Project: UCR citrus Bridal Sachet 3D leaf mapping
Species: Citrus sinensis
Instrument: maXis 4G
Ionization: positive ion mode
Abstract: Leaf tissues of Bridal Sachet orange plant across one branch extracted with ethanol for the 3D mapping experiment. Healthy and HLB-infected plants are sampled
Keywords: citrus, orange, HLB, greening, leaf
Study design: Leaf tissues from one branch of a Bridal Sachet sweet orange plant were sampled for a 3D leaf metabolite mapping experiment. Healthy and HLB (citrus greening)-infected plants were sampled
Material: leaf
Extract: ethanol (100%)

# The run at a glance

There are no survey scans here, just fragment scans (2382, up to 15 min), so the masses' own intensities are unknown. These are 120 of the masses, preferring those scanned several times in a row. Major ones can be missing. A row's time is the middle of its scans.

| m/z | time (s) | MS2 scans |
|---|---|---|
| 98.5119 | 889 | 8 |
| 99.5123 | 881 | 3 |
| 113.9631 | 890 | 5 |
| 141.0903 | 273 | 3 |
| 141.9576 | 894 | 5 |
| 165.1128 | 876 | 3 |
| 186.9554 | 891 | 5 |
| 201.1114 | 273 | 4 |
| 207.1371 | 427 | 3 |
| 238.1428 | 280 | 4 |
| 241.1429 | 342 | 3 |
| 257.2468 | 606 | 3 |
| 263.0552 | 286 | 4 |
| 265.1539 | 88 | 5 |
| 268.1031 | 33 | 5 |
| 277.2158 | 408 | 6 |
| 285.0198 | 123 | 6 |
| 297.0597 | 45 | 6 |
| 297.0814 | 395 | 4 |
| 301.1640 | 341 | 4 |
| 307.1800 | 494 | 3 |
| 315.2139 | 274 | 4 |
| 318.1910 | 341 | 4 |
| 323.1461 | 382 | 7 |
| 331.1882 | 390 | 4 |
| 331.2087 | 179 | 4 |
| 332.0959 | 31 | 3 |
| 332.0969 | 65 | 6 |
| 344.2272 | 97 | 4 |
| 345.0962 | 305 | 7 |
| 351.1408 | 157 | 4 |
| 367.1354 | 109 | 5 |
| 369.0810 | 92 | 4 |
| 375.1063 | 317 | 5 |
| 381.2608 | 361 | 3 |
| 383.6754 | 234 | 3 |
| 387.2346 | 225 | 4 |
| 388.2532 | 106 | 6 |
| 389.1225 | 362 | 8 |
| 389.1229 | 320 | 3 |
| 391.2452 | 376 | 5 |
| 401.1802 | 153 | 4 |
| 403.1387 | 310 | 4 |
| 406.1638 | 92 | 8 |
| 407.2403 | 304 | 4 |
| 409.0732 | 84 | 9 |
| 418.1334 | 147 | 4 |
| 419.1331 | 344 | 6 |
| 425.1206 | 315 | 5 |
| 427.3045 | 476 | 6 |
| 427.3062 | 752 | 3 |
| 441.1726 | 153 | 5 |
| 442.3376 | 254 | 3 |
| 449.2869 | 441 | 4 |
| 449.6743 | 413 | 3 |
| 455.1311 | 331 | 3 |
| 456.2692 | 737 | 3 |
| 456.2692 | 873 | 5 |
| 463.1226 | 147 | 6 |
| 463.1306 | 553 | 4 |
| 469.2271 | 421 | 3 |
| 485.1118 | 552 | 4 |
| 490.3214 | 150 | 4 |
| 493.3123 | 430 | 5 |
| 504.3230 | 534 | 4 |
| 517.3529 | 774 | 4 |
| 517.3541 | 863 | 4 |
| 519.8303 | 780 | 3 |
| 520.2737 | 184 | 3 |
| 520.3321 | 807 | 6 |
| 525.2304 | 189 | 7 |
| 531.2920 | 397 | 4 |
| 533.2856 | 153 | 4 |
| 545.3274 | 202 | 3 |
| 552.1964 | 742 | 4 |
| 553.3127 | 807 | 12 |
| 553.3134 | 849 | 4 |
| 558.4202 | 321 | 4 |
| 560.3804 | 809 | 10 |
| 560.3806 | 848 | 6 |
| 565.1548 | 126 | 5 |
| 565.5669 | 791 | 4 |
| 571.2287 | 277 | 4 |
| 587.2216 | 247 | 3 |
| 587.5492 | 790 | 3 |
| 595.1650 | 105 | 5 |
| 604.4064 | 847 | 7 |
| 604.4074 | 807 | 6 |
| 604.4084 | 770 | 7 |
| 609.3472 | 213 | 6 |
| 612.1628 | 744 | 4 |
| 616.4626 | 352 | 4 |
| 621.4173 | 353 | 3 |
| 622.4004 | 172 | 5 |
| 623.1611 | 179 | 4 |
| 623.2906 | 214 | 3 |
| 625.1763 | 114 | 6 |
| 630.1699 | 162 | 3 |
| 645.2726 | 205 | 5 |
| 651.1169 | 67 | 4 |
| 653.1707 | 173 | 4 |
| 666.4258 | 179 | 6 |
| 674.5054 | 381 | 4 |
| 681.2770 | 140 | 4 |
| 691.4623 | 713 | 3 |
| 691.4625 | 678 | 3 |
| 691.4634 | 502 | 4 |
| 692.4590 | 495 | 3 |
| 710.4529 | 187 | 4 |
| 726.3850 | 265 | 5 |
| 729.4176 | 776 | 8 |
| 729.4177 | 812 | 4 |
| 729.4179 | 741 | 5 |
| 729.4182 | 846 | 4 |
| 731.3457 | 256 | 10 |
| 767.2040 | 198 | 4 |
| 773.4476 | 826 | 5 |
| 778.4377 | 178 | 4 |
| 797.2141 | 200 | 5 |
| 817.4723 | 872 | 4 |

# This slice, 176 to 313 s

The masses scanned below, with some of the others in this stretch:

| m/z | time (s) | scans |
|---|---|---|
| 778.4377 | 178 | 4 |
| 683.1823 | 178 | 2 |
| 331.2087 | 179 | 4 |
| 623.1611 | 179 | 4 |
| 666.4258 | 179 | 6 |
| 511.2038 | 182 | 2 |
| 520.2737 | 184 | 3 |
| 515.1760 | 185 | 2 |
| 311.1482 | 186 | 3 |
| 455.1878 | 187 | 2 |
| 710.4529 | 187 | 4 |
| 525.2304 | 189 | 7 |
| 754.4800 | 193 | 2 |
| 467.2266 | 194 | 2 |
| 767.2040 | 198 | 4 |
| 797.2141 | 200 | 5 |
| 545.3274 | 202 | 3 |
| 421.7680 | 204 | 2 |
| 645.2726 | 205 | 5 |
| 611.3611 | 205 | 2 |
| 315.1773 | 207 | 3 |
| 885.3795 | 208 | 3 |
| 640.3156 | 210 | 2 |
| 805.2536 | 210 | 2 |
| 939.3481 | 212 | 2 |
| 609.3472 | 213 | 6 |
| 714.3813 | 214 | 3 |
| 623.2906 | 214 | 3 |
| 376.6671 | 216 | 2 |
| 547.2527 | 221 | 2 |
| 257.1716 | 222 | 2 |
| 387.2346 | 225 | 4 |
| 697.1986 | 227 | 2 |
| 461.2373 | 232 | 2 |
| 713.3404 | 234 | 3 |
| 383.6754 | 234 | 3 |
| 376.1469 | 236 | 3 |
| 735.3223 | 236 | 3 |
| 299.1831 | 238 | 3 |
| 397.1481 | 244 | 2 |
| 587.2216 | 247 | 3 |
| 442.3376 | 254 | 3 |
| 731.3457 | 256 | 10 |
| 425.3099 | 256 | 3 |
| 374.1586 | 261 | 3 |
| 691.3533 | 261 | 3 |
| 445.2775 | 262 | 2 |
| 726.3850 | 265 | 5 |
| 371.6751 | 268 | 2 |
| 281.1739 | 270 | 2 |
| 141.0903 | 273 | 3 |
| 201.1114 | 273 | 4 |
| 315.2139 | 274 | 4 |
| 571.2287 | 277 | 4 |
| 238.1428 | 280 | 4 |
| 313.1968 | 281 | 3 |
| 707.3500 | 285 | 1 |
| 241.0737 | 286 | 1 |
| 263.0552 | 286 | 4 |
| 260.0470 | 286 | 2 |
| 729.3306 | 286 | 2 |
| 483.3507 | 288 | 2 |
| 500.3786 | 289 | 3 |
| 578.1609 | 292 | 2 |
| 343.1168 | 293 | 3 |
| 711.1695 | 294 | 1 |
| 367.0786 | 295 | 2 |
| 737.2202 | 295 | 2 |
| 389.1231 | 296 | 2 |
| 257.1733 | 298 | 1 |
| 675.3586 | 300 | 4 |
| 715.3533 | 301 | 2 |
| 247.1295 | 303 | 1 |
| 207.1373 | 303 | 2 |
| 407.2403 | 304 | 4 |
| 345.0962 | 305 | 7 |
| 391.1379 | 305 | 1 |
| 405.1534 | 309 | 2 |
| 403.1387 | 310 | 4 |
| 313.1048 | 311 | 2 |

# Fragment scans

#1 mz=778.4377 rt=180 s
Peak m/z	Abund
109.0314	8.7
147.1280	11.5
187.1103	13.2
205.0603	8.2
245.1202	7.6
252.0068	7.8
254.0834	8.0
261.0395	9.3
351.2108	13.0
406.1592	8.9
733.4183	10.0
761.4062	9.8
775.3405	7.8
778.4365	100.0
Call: Ion formula probably C32H69NNaO18+. Another ion of the same compound would help confirm this.
Assigned peaks:
- m/z 778.4365 precursor
- m/z 761.4062 C32H66NaO18+ (loss of NH3)
- m/z 261.0395 C13H9O6+

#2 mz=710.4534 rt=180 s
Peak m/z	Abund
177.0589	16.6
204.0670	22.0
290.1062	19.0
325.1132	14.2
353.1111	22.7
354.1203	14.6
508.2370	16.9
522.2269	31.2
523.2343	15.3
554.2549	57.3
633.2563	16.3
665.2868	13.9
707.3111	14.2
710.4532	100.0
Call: Ion formula probably C31H68NO16+. This scan alone may not settle the call.

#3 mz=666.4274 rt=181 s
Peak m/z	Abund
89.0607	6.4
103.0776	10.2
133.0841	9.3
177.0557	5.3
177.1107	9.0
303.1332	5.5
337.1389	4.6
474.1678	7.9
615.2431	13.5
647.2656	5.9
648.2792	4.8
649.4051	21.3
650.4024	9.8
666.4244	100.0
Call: Ion formula probably C29H64NO15+.

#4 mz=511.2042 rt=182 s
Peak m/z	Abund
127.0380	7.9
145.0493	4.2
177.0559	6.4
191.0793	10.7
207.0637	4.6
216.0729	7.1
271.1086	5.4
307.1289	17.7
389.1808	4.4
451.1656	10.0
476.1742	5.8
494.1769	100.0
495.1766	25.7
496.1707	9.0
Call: Precursor loses NH3 to 494.1769. Candidate ion formulas, none certain: C25H30F3N2O6+ 0.62. Assuming C25H30F3N2O6+: assigned product ions: 495.1766 C24H26F3N2O6+, 494.1769 C25H27F3NO6+, 451.1656 C22H25F2N2O6+, 177.0559 C7H10FO4+, 145.0493 C6H9O4+, 127.0380 C6H7O3+. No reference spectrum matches.

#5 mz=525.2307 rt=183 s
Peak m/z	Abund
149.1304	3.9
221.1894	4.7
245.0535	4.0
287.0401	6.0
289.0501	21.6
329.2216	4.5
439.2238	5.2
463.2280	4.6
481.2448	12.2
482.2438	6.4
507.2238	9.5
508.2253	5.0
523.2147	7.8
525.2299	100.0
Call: Ion formula probably C24H38NaO11+.

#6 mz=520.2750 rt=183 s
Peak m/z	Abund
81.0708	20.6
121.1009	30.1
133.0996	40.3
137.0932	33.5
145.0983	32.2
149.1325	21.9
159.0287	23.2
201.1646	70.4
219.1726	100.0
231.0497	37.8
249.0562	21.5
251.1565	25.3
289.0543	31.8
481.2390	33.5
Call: Ion formula probably C24H42NO11+.
Assigned peaks:
- m/z 289.0543 C11H13O9+
- m/z 231.0497 C9H11O7+
- m/z 219.1726 C15H23O+
- m/z 201.1646 C15H21+
- m/z 159.0287 C6H7O5+
- m/z 149.1325 C11H17+
- m/z 133.0996 C10H13+
- m/z 121.1009 C9H13+
- m/z 81.0708 C6H9+

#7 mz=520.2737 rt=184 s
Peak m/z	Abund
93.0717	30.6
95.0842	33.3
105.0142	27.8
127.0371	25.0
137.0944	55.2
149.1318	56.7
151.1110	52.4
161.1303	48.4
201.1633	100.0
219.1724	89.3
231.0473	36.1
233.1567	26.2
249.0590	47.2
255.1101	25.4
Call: Ion formula probably C24H42NO11+.
Assigned peaks:
- m/z 249.0590 C9H13O8+
- m/z 231.0473 C9H11O7+
- m/z 219.1724 C15H23O+
- m/z 201.1633 C15H21+
- m/z 151.1110 C10H15O+
- m/z 149.1318 C11H17+
- m/z 137.0944 C9H13O+
- m/z 127.0371 C6H7O3+
- m/z 95.0842 C7H11+

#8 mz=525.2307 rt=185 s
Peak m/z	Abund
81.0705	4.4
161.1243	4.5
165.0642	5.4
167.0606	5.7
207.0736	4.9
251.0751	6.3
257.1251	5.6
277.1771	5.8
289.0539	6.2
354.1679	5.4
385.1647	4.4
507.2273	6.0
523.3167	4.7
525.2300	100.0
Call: Ion formula probably C24H38NaO11+. This scan alone may not settle the call.

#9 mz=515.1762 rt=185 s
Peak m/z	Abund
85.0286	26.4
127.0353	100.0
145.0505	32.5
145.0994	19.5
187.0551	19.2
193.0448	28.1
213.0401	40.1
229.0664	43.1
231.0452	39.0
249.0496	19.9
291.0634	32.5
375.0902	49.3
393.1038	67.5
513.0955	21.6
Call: Ion formula probably C23H31O13+. This scan alone may not settle the call.

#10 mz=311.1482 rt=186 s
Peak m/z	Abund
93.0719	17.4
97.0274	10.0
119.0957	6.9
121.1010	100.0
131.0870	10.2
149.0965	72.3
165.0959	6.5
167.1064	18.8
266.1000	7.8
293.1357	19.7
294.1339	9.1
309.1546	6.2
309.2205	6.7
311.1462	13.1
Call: Ion C16H23O6+, likely [M+H]+ of C16H22O6; structure open.
Assigned peaks:
- m/z 311.1462 precursor
- m/z 293.1357 C16H21O5+ (loss of H2O)
- m/z 167.1064 C10H15O2+ (loss of C6H8O4)
- m/z 149.0965 C10H13O+ (loss of C6H10O5)
- m/z 121.1010 C9H13+ (loss of C7H10O6)
- m/z 97.0274 C5H5O2+

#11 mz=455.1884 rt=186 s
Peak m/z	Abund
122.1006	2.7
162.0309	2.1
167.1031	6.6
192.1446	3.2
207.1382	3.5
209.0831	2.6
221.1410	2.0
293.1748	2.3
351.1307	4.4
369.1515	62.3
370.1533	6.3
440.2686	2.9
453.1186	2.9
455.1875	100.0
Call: Ion C20H32NaO10+, likely [M+Na]+ of C20H32O10; structure open. This scan alone may not settle the call.
Assigned peaks:
- m/z 455.1875 precursor
- m/z 351.1307 C14H23O10+ (loss of C6H9Na)
- m/z 207.1382 C13H19O2+
- m/z 167.1031 C8H16NaO2+

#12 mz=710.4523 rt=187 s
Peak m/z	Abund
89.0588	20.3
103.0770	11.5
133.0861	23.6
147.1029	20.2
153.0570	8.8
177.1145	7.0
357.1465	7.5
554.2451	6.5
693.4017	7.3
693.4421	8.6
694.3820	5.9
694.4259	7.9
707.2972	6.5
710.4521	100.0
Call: Ion formula probably C31H68NO16+.

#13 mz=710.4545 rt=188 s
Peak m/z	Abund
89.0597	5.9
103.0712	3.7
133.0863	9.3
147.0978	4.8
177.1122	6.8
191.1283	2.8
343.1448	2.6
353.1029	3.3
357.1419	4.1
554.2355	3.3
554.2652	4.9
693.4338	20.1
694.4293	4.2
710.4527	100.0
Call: Ion formula probably C31H68NO16+. This scan alone may not settle the call.

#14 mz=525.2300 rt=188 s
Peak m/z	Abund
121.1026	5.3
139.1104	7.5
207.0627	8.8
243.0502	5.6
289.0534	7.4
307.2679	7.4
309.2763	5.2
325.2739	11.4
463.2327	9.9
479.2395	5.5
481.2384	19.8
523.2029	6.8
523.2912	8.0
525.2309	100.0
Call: Ion formula probably C24H38NaO11+.
Assigned peaks:
- m/z 525.2309 precursor
- m/z 481.2384 C23H38NaO9+ (loss of CO2)
- m/z 463.2327 C23H36NaO8+ (loss of CH2O3)
- m/z 325.2739 C20H37O3+ (loss of C4HNaO8)
- m/z 243.0502 C10H11O7+

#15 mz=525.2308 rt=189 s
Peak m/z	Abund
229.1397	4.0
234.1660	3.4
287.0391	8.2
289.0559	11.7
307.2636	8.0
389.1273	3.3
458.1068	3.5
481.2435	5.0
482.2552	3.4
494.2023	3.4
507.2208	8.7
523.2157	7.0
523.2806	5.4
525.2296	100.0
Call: Ion formula probably C24H38NaO11+.
Assigned peaks:
- m/z 525.2296 precursor
- m/z 507.2208 C24H36NaO10+ (loss of H2O)
- m/z 481.2435 C23H38NaO9+ (loss of CO2)
- m/z 307.2636 C20H35O2+
- m/z 289.0559 C11H13O9+
- m/z 229.1397 C10H22NaO4+

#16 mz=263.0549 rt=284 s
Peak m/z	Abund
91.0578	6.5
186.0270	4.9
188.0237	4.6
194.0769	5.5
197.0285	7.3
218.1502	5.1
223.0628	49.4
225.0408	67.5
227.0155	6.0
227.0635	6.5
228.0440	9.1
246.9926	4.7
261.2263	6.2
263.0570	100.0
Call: Likely siloxane background ion.

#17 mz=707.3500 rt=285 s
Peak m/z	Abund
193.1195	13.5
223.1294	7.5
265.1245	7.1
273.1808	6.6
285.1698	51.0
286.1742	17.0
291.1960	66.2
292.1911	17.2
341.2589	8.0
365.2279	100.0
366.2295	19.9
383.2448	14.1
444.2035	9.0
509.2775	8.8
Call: Ion formula probably C33H55O16+. This scan alone may not settle the call.
Assigned peaks:
- m/z 509.2775 C27H41O9+ (loss of C6H14O7)
- m/z 383.2448 C21H35O6+
- m/z 291.1960 C18H27O3+
- m/z 285.1698 C15H25O5+

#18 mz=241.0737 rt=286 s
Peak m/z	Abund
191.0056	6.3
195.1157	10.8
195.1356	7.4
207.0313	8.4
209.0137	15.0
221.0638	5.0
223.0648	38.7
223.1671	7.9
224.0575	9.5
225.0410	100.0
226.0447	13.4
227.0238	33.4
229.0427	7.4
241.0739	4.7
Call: Likely siloxane background ion.

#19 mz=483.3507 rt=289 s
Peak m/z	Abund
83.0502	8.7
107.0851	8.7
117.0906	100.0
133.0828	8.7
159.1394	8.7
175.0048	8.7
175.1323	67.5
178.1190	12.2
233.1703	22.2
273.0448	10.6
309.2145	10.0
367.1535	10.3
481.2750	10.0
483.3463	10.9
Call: Likely PPG (8), CC(O)COC(C)COC(C)COC(C)COC(C)COC(C)COC(C)COC(C)CO (C24H50O9, [M+H]+). Class: Organooxygen compounds.
Possible structures for C24H50O9 [M+H]+ (probability):
- 0.79 PPG (8), CC(O)COC(C)COC(C)COC(C)COC(C)COC(C)COC(C)COC(C)CO
- 0.21 none of these
Assigned peaks:
- m/z 483.3463 precursor
- m/z 175.1323 C9H19O3+
- m/z 117.0906 C6H13O2+
- m/z 107.0851 C8H11+
- m/z 83.0502 C5H7O+

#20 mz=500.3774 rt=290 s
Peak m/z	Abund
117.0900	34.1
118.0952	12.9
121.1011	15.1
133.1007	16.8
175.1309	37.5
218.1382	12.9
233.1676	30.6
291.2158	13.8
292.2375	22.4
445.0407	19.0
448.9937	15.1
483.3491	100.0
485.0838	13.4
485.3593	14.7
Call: Appears at about the same time as scan 19, and the two masses fit one molecule, C24H50O9, as [M+H]+ there and [M+NH4]+ here. The ion is then C24H54NO9+.

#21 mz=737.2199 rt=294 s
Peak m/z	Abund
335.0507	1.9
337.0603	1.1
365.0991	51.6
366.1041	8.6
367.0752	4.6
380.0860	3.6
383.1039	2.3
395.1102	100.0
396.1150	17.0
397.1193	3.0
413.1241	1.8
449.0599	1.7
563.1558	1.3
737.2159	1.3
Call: Ion formula probably C32H42NaO18+. This scan alone may not settle the call.

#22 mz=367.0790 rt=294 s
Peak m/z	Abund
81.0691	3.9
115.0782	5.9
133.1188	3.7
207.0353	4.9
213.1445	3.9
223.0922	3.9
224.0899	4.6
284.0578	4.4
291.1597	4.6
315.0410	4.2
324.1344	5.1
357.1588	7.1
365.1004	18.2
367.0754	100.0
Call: Ion formula probably C18H16NaO7+. This scan alone may not settle the call.

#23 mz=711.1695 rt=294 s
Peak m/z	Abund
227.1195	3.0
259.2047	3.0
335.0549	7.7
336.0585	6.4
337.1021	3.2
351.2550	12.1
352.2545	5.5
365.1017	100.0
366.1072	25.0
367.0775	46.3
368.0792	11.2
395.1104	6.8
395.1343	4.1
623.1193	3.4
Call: Ion formula probably C36H32NaO14+.
Possible structures for C18H16O7 [2M+Na]+ (probability):
- 0.25 Trypacidin, COC(=O)C1=CC(=O)C=C(OC)C12Oc1cc(C)cc(OC)c1C2=O
- 0.75 none of these

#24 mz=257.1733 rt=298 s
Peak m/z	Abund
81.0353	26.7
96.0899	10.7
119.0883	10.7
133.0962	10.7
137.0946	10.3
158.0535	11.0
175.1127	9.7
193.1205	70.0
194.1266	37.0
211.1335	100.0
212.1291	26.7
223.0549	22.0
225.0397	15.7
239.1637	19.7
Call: Ion formula probably C14H25O4+. This scan alone may not settle the call.
Assigned peaks:
- m/z 239.1637 C14H23O3+ (loss of H2O)
- m/z 211.1335 C12H19O3+ (loss of C2H6O)
- m/z 193.1205 C12H17O2+
- m/z 175.1127 C12H15O+
- m/z 137.0946 C9H13O+ (loss of C5H12O3)

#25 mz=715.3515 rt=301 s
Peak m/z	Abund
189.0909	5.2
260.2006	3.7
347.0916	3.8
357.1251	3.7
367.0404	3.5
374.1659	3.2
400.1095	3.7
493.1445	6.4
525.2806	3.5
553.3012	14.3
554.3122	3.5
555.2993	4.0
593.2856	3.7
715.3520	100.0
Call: Precursor loses C6H10O5 to 553.3012. Formula: undetermined. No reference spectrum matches.

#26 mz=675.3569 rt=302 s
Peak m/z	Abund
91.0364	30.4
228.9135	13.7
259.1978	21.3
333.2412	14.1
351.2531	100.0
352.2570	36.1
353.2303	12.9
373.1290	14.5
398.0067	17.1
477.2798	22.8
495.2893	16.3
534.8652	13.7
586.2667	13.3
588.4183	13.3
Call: Ion formula probably C33H55O14+. This scan alone may not settle the call.
Assigned peaks:
- m/z 495.2893 C27H43O8+ (loss of C6H12O6)
- m/z 477.2798 C27H41O7+ (loss of C6H14O7)
- m/z 373.1290 C13H25O12+
- m/z 353.2303 C20H33O5+
- m/z 351.2531 C21H35O4+
- m/z 333.2412 C21H33O3+

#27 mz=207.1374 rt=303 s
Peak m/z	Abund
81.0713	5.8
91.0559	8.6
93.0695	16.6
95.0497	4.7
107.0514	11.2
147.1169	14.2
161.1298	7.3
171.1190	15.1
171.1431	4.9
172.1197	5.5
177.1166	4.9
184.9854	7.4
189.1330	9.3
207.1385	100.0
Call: Ion formula C13H19O2+; adduct and structure open.

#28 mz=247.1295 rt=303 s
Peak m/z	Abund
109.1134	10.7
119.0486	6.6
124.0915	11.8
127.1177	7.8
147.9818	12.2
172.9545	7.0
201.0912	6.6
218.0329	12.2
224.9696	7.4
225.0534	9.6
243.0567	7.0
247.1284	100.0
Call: Ion formula probably C13H20NaO3+. Another ion of the same compound would help confirm this.

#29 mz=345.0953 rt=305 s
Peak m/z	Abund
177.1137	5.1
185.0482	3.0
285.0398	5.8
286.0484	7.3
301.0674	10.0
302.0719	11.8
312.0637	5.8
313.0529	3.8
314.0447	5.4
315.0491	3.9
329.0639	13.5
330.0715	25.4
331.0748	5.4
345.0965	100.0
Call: Ion C18H17O7+, likely [M+H]+ of C18H16O7; structure open. Class: Flavonoids.
Assigned peaks:
- m/z 345.0965 precursor
- m/z 329.0639 C17H13O7+ (loss of CH4)
- m/z 315.0491 C16H11O7+ (loss of C2H6)
- m/z 301.0674 C16H13O6+ (loss of C2H4O)
- m/z 285.0398 C15H9O6+ (loss of C3H8O)

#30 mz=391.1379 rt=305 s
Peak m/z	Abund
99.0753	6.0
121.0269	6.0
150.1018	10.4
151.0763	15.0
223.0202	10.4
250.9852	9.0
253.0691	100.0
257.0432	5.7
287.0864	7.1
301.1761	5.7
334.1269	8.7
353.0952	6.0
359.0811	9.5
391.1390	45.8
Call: Ion formula probably C20H23O8+. This scan alone may not settle the call.
Assigned peaks:
- m/z 391.1390 precursor
- m/z 257.0432 C14H9O5+ (loss of C6H14O3)
- m/z 253.0691 C12H13O6+ (loss of C8H10O2)
- m/z 151.0763 C9H11O2+
- m/z 121.0269 C7H5O2+

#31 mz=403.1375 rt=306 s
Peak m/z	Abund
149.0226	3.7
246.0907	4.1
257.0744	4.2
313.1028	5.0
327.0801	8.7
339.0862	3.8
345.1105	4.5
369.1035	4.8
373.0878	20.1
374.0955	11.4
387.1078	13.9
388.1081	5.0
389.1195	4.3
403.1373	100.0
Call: Ion formula C21H23O8+; adduct and structure open. This scan alone may not settle the call.

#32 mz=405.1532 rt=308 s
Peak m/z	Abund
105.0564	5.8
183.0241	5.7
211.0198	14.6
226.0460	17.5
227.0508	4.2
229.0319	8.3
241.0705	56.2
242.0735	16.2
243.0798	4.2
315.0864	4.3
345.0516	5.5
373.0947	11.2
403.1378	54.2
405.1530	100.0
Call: Ion C21H25O8+, likely [M+H]+ of C21H24O8; structure open.

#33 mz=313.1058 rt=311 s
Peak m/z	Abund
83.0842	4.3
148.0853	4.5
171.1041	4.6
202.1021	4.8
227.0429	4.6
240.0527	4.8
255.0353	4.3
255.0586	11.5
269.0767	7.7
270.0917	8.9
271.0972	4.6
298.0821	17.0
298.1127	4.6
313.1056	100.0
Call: Ion formula probably C18H17O5+.

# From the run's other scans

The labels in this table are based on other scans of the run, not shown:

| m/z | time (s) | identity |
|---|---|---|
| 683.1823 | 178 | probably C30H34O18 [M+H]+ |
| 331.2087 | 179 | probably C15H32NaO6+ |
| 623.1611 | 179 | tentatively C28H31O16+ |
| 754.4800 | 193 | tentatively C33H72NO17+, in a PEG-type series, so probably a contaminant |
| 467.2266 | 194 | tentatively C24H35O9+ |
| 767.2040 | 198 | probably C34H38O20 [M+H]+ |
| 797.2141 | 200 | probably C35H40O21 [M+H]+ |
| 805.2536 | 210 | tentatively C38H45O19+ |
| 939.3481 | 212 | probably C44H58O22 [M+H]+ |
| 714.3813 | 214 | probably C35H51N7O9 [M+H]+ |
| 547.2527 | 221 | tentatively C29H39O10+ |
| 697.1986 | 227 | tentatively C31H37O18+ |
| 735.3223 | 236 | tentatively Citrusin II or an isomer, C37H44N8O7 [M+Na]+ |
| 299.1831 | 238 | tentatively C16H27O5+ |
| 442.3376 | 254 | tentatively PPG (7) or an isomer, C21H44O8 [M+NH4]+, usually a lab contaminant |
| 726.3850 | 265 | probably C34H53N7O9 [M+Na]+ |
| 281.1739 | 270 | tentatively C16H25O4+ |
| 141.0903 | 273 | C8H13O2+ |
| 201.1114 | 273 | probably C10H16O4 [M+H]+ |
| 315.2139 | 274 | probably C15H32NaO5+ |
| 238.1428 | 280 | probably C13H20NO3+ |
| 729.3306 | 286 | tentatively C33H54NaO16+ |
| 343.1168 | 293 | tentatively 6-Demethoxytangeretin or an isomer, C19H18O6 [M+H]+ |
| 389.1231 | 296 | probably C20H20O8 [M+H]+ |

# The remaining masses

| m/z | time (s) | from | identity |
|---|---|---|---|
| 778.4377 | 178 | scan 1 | tentatively C32H69NNaO18+ |
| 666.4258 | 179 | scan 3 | tentatively C29H64NO15+, in a PEG-type series, so probably a contaminant |
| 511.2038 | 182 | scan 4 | unknown |
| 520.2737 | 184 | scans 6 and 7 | tentatively C24H42NO11+ |
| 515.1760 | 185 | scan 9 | tentatively C23H31O13+ |
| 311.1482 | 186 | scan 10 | probably C16H22O6 [M+H]+ |
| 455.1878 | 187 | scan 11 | probably C20H32O10 [M+Na]+ |
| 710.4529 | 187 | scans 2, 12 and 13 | tentatively C31H68NO16+, in a PEG-type series, so probably a contaminant |
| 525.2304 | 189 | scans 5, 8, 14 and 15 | tentatively C24H38NaO11+ |
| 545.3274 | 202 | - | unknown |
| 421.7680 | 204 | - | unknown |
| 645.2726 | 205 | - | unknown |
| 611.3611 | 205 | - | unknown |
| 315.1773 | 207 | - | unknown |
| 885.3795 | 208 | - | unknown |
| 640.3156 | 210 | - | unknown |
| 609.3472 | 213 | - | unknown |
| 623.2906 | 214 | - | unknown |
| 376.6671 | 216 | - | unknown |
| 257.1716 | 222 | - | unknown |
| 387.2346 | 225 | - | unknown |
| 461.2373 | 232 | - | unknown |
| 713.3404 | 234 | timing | probably [M+H]+ of the molecule that gives 735.3223 (tentatively Citrusin II or an isomer) |
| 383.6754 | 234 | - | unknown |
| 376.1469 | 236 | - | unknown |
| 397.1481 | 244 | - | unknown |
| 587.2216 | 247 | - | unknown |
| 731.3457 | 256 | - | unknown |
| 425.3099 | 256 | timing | probably [M+H]+ of the molecule that gives 442.3376 (tentatively PPG (7) or an isomer), usually a lab contaminant |
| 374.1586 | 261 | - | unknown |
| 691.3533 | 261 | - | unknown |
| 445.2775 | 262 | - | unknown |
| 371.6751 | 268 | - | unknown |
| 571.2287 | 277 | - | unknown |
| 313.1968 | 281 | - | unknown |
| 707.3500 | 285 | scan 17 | tentatively C33H55O16+ |
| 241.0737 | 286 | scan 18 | probably a siloxane background ion |
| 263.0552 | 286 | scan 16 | probably a siloxane background ion |
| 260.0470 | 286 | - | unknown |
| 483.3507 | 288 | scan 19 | likely PPG (8), C24H50O9 [M+H]+, usually a lab contaminant |
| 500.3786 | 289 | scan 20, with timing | probably [M+NH4]+ of the molecule that gives 483.3507 (likely PPG (8)), usually a lab contaminant |
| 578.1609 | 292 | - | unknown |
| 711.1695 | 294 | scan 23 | tentatively C36H32NaO14+ |
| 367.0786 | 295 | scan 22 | tentatively C18H16NaO7+ |
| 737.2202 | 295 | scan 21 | tentatively C32H42NaO18+ |
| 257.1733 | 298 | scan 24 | tentatively C14H25O4+ |
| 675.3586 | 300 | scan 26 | tentatively C33H55O14+ |
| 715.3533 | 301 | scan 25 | unknown |
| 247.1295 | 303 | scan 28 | tentatively C13H20NaO3+ |
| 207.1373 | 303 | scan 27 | probably C13H19O2+ |
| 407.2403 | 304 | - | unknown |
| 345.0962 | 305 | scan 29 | probably C18H16O7 [M+H]+ |
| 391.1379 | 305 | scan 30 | tentatively C20H23O8+ |
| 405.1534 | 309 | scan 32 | probably C21H24O8 [M+H]+ |
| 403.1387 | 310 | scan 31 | probably C21H23O8+ |
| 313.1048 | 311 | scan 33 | tentatively C18H17O5+ |

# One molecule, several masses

- At 236 s, 2 masses probably come from one molecule, tentatively Citrusin II or an isomer (C37H44N8O7): 735.3223 [M+Na]+ and 713.3404 [M+H]+.
- At 254 s, 2 masses probably come from one molecule, tentatively PPG (7) or an isomer (C21H44O8), usually a lab contaminant: 442.3376 [M+NH4]+ and 425.3099 [M+H]+.
- At 288 s, 2 masses probably come from one molecule, likely PPG (8) (C24H50O9), usually a lab contaminant: 483.3507 [M+H]+ and 500.3786 [M+NH4]+.